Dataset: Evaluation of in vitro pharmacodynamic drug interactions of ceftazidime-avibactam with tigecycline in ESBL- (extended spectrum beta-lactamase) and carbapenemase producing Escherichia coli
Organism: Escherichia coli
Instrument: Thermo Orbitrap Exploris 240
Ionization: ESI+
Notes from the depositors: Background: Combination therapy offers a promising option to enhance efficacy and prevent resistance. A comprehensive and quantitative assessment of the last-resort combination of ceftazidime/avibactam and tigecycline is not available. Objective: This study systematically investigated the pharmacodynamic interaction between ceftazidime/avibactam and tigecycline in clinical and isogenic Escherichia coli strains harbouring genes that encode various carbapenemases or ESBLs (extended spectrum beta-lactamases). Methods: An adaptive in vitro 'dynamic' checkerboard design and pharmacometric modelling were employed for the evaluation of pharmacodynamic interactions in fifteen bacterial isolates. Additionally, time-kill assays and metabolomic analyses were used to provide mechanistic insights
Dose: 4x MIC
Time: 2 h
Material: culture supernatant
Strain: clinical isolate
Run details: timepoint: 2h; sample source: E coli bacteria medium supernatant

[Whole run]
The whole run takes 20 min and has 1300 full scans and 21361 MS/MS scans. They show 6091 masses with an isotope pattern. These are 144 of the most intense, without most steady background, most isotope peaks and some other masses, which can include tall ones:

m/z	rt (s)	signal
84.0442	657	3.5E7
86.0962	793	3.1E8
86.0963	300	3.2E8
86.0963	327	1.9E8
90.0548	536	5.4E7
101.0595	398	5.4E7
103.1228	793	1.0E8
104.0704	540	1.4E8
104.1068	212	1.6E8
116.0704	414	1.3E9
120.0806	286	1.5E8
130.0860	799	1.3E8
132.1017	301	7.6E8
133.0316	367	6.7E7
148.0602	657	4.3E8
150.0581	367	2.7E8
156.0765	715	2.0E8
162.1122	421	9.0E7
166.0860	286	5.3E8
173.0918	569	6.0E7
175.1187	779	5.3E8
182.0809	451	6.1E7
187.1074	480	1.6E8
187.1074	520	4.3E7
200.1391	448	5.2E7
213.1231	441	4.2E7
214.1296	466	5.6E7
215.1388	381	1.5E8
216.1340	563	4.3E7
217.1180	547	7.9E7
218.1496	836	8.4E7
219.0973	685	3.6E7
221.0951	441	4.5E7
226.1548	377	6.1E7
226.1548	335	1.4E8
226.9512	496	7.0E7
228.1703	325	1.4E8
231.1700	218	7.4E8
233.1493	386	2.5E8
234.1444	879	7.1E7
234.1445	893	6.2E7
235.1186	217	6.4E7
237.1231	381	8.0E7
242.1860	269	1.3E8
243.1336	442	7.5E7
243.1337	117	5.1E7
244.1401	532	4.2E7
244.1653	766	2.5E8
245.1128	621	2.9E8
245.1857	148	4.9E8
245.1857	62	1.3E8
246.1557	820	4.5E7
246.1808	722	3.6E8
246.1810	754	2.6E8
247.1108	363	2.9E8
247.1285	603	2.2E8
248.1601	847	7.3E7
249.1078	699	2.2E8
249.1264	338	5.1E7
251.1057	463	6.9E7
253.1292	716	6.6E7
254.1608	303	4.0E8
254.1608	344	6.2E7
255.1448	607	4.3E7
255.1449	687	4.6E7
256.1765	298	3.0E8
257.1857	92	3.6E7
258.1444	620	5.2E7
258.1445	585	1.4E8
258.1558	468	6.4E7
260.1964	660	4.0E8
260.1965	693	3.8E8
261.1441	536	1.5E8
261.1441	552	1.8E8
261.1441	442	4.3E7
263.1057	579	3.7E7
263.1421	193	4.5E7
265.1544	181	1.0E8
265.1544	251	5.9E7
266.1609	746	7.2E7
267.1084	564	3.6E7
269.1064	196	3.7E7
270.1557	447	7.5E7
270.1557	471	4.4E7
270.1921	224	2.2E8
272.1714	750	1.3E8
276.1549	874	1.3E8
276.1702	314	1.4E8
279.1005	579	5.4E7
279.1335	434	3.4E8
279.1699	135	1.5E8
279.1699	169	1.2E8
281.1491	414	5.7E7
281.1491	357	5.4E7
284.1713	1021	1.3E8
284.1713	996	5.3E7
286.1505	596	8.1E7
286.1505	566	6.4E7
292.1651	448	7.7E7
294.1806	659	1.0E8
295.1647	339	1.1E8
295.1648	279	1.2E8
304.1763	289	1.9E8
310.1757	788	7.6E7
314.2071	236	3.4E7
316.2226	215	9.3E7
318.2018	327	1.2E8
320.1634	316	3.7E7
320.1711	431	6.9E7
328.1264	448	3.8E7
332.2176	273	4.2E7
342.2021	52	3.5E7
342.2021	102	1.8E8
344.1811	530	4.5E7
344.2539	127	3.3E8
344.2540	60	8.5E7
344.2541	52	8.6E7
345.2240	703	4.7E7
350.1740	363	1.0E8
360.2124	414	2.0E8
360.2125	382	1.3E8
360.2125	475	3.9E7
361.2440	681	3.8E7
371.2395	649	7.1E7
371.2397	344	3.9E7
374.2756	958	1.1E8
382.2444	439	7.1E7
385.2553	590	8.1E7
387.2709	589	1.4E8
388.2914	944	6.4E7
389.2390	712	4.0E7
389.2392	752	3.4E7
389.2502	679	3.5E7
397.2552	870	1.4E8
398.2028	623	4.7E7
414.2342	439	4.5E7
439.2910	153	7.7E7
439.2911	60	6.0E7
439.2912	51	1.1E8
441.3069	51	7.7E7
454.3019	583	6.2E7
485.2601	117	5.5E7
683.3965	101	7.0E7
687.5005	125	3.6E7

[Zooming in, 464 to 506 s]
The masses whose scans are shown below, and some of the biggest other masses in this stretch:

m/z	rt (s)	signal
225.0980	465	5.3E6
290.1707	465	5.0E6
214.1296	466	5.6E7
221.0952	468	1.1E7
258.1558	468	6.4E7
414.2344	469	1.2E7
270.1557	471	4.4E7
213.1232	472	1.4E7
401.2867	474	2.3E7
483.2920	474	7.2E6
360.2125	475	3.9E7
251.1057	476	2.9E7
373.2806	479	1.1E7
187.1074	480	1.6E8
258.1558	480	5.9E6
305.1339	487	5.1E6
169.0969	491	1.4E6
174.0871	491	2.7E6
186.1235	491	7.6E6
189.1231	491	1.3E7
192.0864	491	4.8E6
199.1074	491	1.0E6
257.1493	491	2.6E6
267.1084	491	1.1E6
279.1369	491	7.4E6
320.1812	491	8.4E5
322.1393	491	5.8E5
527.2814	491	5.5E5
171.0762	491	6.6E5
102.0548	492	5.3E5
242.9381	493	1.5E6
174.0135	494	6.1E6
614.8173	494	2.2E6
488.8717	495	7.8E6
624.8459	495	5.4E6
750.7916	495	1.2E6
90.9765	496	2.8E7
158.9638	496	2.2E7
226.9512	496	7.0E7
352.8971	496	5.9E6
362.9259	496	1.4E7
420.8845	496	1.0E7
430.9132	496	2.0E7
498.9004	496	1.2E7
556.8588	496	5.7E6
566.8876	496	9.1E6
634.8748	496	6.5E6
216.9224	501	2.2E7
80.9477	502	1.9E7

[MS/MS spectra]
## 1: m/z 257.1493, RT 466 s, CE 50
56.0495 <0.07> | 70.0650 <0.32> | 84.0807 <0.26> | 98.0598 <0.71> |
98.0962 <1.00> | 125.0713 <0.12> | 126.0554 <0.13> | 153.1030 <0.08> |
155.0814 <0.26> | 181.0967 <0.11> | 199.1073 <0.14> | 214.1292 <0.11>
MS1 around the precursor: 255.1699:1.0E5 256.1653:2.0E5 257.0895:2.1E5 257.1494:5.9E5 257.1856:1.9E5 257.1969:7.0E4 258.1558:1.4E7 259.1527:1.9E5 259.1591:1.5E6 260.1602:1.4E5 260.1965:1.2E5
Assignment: Best ion formula, uncertain: C12H21N2O4+. Estimated probability 0.53.
Peak assignments: 56.0495 = C3H6N+; 70.0650 = C4H8N+ loss of C8H13NO4; 84.0807 = C5H10N+ loss of C7H11NO4; 98.0598 = C5H8NO+ loss of C7H13NO3; 98.0962 = C6H12N+ loss of C6H9NO4; 125.0713 = C6H9N2O+ loss of C6H12O3; 126.0554 = C6H8NO2+ loss of C6H13NO2; 153.1030 = C8H13N2O+ loss of C4H8O3; 155.0814 = C7H11N2O2+ loss of C5H10O2; 181.0967 = C9H13N2O2+ loss of C3H8O2; 199.1073 = C9H15N2O3+ loss of C3H6O

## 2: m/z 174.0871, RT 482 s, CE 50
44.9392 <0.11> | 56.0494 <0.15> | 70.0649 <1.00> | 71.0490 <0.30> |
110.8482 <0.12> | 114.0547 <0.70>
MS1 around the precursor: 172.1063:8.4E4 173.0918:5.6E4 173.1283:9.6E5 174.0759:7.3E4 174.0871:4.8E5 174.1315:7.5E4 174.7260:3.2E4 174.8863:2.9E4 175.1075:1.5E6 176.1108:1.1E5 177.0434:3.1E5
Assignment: [M+H]+ of C6H11N3O3; best candidate, uncertain: 2-oxoarginine, N=C(N)NCCCC(=O)C(=O)O. Estimated probability 0.68. Class: Carboxylic acids and derivatives.
Peak assignments: 56.0494 = C3H6N+ loss of C3H6N2O3; 70.0649 = C4H8N+ loss of C2H4N2O3; 71.0490 = C4H7O+ loss of C2H5N3O2; 114.0547 = C5H8NO2+ loss of CH4N2O
Chance of each structure for C6H11N3O3 [M+H]+: 2-oxoarginine, N=C(N)NCCCC(=O)C(=O)O: 0.68; none of these: 0.32

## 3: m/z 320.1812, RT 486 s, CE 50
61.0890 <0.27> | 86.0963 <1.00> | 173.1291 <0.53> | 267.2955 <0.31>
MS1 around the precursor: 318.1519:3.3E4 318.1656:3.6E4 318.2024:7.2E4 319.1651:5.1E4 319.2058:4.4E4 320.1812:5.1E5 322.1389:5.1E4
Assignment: C13H26N3O6+; most likely C13H25N3O6 as [M+H]+. No structure assigned. This scan alone may not settle the call. Estimated probability 0.93.
Peak assignments: 86.0963 = C5H12N+; 173.1291 = C8H17N2O2+ loss of C5H9NO4
Chance of each structure for C13H25N3O6 [M+H]+: Ser-Leu-Thr, CC(C)CC(NC(=O)C(N)CO)C(=O)NC(C(=O)O)C(C)O: 0.12; Ser-Ile-Thr, CCC(C)C(NC(=O)C(N)CO)C(=O)NC(C(=O)O)C(C)O: 0.04; none of these: 0.84

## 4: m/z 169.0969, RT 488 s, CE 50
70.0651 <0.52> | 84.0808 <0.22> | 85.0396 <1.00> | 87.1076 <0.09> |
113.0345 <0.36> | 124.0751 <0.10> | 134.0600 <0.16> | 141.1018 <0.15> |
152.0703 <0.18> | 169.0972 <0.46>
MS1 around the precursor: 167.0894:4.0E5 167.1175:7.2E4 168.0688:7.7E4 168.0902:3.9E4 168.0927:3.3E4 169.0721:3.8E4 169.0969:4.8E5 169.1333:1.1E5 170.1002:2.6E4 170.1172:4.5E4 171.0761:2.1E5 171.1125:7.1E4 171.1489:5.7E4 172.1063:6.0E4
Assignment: Ion formula C8H13N2O2+; adduct and structure open. Possibly formed in the source. Estimated probability 1.00.
Peak assignments: 70.0651 = C4H8N+ loss of C4H5NO2; 84.0808 = C5H10N+ loss of C3H3NO2; 85.0396 = C3H5N2O+ loss of C5H8O; 113.0345 = C4H5N2O2+ loss of C4H8; 124.0751 = C7H10NO+ loss of CH3NO; 134.0600 = C8H8NO+ loss of H2O + NH3; 141.1018 = C7H13N2O+ loss of CO; 152.0703 = C8H10NO2+ loss of NH3; 169.0972 = precursor

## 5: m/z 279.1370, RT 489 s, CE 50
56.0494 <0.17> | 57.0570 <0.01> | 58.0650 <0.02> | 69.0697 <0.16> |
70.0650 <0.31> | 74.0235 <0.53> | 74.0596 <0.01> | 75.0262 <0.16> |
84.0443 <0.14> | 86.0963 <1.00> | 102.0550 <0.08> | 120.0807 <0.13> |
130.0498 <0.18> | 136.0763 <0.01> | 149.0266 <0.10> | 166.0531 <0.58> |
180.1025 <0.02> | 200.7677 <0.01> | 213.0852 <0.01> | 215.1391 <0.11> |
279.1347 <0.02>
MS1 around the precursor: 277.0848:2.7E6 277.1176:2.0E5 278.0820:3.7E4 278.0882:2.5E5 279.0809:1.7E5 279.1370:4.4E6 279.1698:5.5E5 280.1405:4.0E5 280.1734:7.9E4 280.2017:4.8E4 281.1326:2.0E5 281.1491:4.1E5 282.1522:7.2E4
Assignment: C11H23N2O4S+; most likely C11H22N2O4S as [M+H]+. No structure assigned. Estimated probability 1.00. Class: Carboxylic acids and derivatives.
Peak assignments: 56.0494 = C3H6N+; 69.0697 = C5H9+; 70.0650 = C4H8N+; 74.0235 = C2H4NO2+; 84.0443 = C4H6NO+ loss of C7H17NO3S; 86.0963 = C5H12N+ loss of C6H11NO4S; 102.0550 = C4H8NO2+ loss of C7H15NO2S; 120.0807 = C8H10N+; 130.0498 = C5H8NO3+ loss of C6H15NOS; 149.0266 = C5H9O3S+ loss of C6H14N2O; 166.0531 = C5H12NO3S+ loss of C6H11NO; 215.1391 = C10H19N2O3+ loss of CH4OS; 279.1347 = precursor
Chance of each structure for C11H22N2O4S [M+H]+: Ile-Met(O), CCC(C)C(N)C(=O)NC(CC[S+](C)[O-])C(=O)O: 0.32; CC(C)CC(N)C(=O)NC(CCS(C)=O)C(=O)O: 0.09; none of these: 0.59

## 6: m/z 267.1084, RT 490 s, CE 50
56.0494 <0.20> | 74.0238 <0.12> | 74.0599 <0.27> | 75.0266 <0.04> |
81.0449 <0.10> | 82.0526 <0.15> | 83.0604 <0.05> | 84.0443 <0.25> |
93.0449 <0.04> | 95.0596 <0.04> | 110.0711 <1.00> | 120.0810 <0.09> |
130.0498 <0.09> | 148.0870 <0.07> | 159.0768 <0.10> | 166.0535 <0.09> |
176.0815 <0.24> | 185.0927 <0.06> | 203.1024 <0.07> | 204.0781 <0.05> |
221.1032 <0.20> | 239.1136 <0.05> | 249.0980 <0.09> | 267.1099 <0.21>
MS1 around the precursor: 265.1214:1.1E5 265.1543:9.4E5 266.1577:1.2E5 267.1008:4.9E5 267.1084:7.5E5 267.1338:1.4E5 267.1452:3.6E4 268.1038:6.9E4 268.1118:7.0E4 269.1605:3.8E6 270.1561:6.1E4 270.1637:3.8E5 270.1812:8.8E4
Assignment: Ion formula C11H15N4O4+; adduct and structure open. Estimated probability 0.99. Class: Carboxylic acids and derivatives.
Peak assignments: 56.0494 = C3H6N+; 74.0238 = C2H4NO2+ loss of C9H11N3O2; 74.0599 = C3H8NO+ loss of C8H7N3O3; 81.0449 = C4H5N2+ loss of C7H10N2O4; 83.0604 = C4H7N2+ loss of C7H8N2O4; 84.0443 = C4H6NO+ loss of C7H9N3O3; 95.0596 = C5H7N2+ loss of C6H8N2O4; 110.0711 = C5H8N3+ loss of C6H7NO4; 120.0810 = C8H10N+ loss of C3H5N3O4; 130.0498 = C5H8NO3+ loss of C6H7N3O; 148.0870 = C8H10N3+ loss of C3H5NO4; 159.0768 = C6H11N2O3+ loss of C5H4N2O; 176.0815 = C9H10N3O+ loss of C2H5NO3; 185.0927 = C8H13N2O3+ loss of C3H2N2O; 221.1032 = C10H13N4O2+ loss of CH2O2; 239.1136 = C10H15N4O3+ loss of CO; 249.0980 = C11H13N4O3+ loss of H2O; 267.1099 = precursor
Chance of each structure: O=C1CCC(C(=O)NC(Cc2cnc[nH]2)C(=O)O)N1 as [M+H]+: 0.21; gamma-Glu-His, NC(CCC(=O)NC(Cc1cnc[nH]1)C(=O)O)C(=O)O as [M+H-H2O]+: 0.07; none of these: 0.72

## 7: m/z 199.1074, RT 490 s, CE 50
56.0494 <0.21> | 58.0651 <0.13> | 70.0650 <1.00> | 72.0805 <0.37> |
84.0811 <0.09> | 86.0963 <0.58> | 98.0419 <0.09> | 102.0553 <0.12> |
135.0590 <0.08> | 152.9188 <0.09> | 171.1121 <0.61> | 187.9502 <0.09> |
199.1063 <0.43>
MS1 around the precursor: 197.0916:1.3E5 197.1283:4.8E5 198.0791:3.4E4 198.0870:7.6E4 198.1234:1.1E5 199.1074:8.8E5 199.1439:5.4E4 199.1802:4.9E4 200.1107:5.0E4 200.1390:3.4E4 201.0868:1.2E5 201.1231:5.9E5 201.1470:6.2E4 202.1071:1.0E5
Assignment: C9H15N2O3+; most likely C9H14N2O3 as [M+H]+. No structure assigned. Estimated probability 0.71. Class: Carboxylic acids and derivatives.
Peak assignments: 56.0494 = C3H6N+ loss of C6H9NO3; 58.0651 = C3H8N+ loss of C6H7NO3; 70.0650 = C4H8N+ loss of C5H7NO3; 72.0805 = C4H10N+ loss of C5H5NO3; 84.0811 = C5H10N+ loss of C4H5NO3; 86.0963 = C5H12N+ loss of C4H3NO3; 102.0553 = C4H8NO2+ loss of C5H7NO; 171.1121 = C8H15N2O2+ loss of CO; 199.1063 = precursor

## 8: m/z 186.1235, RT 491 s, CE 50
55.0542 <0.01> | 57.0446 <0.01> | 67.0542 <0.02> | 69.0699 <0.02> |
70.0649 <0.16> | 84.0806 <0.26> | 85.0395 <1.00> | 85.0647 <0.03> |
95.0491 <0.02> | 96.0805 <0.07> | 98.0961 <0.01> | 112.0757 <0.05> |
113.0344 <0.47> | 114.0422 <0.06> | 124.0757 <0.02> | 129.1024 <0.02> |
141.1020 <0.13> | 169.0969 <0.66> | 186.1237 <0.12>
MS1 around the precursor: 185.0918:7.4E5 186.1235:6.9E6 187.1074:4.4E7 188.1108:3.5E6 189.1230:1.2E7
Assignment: Ion formula C8H16N3O2+; adduct and structure open. Estimated probability 0.99. Class: Carboxylic acids and derivatives.
Peak assignments: 70.0649 = C4H8N+ loss of C4H8N2O2; 84.0806 = C5H10N+ loss of C3H6N2O2; 85.0395 = C3H5N2O+ loss of C5H11NO; 96.0805 = C6H10N+ loss of C2H6N2O2; 112.0757 = C6H10NO+ loss of C2H6N2O; 113.0344 = C4H5N2O2+ loss of C4H11N; 141.1020 = C7H13N2O+ loss of CH3NO; 169.0969 = C8H13N2O2+ loss of NH3; 186.1237 = precursor
Chance of each structure for C8H15N3O2 [M+H]+: NCCCCC1NC(=O)CNC1=O: 0.34; none of these: 0.66

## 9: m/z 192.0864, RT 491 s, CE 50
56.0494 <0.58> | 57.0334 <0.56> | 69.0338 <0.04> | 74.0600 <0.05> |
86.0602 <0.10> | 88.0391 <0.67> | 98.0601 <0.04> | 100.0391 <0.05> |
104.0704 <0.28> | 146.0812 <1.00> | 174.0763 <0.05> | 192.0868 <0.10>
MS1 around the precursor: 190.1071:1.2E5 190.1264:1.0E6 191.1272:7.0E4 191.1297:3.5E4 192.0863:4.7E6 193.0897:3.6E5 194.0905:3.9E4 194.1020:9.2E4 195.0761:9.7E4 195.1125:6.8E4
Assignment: C7H14NO5+; most likely C7H13NO5 as [M+H]+. No structure assigned. Estimated probability 0.98. Class: Carboxylic acids and derivatives.
Peak assignments: 56.0494 = C3H6N+ loss of C4H8O5; 57.0334 = C3H5O+ loss of C4H9NO4; 69.0338 = C4H5O+ loss of C3H9NO4; 74.0600 = C3H8NO+ loss of C4H6O4; 86.0602 = C4H8NO+ loss of C3H6O4; 88.0391 = C3H6NO2+ loss of C4H8O3; 98.0601 = C5H8NO+ loss of C2H6O4; 100.0391 = C4H6NO2+ loss of C3H8O3; 104.0704 = C4H10NO2+ loss of C3H4O3; 146.0812 = C6H12NO3+ loss of CH2O2; 174.0763 = C7H12NO4+ loss of H2O; 192.0868 = precursor
Chance of each structure for C7H13NO5 [M+H]+: CC1(C(=O)O)NC(CO)(CO)CO1: 0.34; none of these: 0.66

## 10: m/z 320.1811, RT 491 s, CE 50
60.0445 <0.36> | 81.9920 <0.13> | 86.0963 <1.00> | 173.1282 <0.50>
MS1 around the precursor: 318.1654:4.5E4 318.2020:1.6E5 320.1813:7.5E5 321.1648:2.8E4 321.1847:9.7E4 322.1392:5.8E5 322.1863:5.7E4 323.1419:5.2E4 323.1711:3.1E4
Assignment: C13H26N3O6+; most likely C13H25N3O6 as [M+H]+. No structure assigned. Estimated probability 0.99.
Peak assignments: 60.0445 = C2H6NO+; 81.9920 = C3NO2+; 86.0963 = C5H12N+; 173.1282 = C8H17N2O2+ loss of C5H9NO4
Chance of each structure for C13H25N3O6 [M+H]+: Ser-Leu-Thr, CC(C)CC(NC(=O)C(N)CO)C(=O)NC(C(=O)O)C(C)O: 0.13; Ser-Ile-Thr, CCC(C)C(NC(=O)C(N)CO)C(=O)NC(C(=O)O)C(C)O: 0.11; none of these: 0.76

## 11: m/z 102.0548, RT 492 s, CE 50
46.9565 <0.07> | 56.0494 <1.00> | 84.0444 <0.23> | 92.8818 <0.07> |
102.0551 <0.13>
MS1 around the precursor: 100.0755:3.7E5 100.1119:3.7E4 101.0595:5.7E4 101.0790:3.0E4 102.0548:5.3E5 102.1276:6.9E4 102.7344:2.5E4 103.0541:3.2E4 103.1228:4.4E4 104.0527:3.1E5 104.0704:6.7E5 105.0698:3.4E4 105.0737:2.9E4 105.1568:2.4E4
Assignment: Ion formula C4H8NO2+; adduct and structure open. Possibly formed in the source. Estimated probability 1.00.
Peak assignments: 56.0494 = C3H6N+ loss of CH2O2; 84.0444 = C4H6NO+ loss of H2O; 102.0551 = precursor

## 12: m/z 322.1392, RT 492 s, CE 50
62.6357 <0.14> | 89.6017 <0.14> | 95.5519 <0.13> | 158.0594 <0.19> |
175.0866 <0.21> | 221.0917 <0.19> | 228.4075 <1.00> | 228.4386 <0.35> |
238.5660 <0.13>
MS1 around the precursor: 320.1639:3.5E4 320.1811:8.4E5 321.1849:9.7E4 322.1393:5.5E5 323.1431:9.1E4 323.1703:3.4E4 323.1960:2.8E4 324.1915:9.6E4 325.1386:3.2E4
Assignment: C15H20N3O5+; most likely C15H19N3O5 as [M+H]+. No structure assigned. Much of the strong signal is not assigned to this ion.

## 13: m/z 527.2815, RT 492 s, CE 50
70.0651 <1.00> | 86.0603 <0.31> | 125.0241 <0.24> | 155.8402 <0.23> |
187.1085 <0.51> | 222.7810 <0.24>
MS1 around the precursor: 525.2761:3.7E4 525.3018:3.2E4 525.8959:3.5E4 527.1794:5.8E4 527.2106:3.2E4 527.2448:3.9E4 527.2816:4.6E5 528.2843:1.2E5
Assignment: Best ion formula, uncertain: C23H39N6O8+. This scan alone may not settle the call. Estimated probability 0.87.
Peak assignments: 70.0651 = C4H8N+; 86.0603 = C4H8NO+; 125.0241 = C6H5O3+; 187.1085 = C8H15N2O3+

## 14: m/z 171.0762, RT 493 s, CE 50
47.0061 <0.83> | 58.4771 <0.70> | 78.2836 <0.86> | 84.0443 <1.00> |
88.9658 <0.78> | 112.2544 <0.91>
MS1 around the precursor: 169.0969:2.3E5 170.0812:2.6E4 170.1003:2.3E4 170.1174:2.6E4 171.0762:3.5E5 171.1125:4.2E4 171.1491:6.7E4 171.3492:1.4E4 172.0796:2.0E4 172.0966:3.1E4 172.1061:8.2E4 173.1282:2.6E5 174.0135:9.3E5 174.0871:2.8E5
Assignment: Ion formula C7H11N2O3+; adduct and structure open. Much of the strong signal is not assigned to this ion.

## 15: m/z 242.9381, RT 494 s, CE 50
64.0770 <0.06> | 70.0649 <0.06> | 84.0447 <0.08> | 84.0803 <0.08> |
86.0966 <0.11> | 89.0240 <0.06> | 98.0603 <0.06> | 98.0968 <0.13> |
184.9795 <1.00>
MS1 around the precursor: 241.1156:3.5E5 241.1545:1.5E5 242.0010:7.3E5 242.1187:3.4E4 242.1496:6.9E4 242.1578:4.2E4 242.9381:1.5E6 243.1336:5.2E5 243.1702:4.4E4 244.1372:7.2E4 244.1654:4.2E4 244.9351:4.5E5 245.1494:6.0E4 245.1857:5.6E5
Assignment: Unassigned.

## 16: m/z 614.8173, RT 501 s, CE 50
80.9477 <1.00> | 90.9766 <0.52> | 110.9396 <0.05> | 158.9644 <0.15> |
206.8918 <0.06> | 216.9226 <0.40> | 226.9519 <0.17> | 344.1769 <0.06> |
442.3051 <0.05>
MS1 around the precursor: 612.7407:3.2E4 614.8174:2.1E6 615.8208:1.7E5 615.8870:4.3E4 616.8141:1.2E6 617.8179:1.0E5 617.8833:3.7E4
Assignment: Reads as inorganic or metal-containing ion. Estimated probability 0.80.

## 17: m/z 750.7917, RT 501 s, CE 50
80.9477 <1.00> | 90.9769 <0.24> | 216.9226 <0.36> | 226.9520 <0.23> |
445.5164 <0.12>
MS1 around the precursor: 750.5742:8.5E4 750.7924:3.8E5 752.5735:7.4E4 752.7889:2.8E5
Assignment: Likely salt cluster ion: C9H9O18Cl2Na12+. Estimated probability 0.92.

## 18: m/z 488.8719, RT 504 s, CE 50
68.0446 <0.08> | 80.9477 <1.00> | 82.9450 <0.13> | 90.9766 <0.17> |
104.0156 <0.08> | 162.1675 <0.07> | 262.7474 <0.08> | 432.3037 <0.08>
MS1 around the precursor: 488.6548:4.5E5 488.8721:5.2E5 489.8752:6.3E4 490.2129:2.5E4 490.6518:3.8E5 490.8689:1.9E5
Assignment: Reads as inorganic or metal-containing ion. This scan alone may not settle the call. Estimated probability 0.78.

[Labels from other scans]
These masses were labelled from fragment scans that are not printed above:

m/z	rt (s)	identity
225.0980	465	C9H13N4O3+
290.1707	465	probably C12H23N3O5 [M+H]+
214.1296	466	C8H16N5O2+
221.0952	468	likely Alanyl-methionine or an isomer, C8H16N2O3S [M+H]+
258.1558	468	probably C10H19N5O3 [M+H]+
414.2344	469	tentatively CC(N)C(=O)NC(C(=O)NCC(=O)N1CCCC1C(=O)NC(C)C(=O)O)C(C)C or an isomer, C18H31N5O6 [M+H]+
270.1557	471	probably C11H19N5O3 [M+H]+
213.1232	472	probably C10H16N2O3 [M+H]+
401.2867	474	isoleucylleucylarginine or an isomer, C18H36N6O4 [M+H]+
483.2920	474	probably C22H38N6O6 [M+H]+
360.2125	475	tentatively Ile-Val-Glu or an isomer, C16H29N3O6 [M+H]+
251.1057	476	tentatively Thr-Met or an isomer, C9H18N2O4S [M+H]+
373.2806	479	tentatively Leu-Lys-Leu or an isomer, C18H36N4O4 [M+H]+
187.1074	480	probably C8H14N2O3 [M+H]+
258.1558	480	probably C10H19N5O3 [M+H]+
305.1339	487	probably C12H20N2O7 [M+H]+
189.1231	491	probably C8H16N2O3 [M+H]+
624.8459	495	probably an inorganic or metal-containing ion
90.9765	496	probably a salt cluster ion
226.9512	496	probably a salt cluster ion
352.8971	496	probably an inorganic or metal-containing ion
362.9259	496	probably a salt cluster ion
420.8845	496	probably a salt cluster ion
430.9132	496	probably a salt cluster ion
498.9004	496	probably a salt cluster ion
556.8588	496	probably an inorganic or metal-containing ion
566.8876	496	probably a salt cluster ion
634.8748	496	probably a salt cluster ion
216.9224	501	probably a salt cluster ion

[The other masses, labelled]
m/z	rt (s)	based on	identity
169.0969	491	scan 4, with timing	C8H13N2O2+, probably an in-source fragment of the molecule that gives 186.1235 (C8H16N3O2+)
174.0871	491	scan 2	tentatively 2-oxoarginine, C6H11N3O3 [M+H]+
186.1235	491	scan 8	C8H16N3O2+
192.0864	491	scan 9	probably C7H13NO5 [M+H]+
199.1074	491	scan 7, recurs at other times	probably C9H14N2O3 [M+H]+ (perhaps background, or a peak's tail)
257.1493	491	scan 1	tentatively C12H21N2O4+
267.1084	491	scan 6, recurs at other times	C11H15N4O4+ (perhaps background, or a peak's tail)
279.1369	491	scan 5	probably C11H22N2O4S [M+H]+
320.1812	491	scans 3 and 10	probably C13H25N3O6 [M+H]+
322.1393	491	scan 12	probably C15H19N3O5 [M+H]+ (the spectrum may be mixed)
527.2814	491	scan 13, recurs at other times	tentatively C23H39N6O8+ (perhaps background, or a peak's tail)
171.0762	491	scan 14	probably C7H11N2O3+ (the spectrum may be mixed)
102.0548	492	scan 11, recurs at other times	C4H8NO2+ (perhaps background, or a peak's tail)
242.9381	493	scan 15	unknown
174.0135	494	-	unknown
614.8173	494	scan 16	probably an inorganic or metal-containing ion
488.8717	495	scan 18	probably an inorganic or metal-containing ion
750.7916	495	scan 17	probably a salt cluster ion
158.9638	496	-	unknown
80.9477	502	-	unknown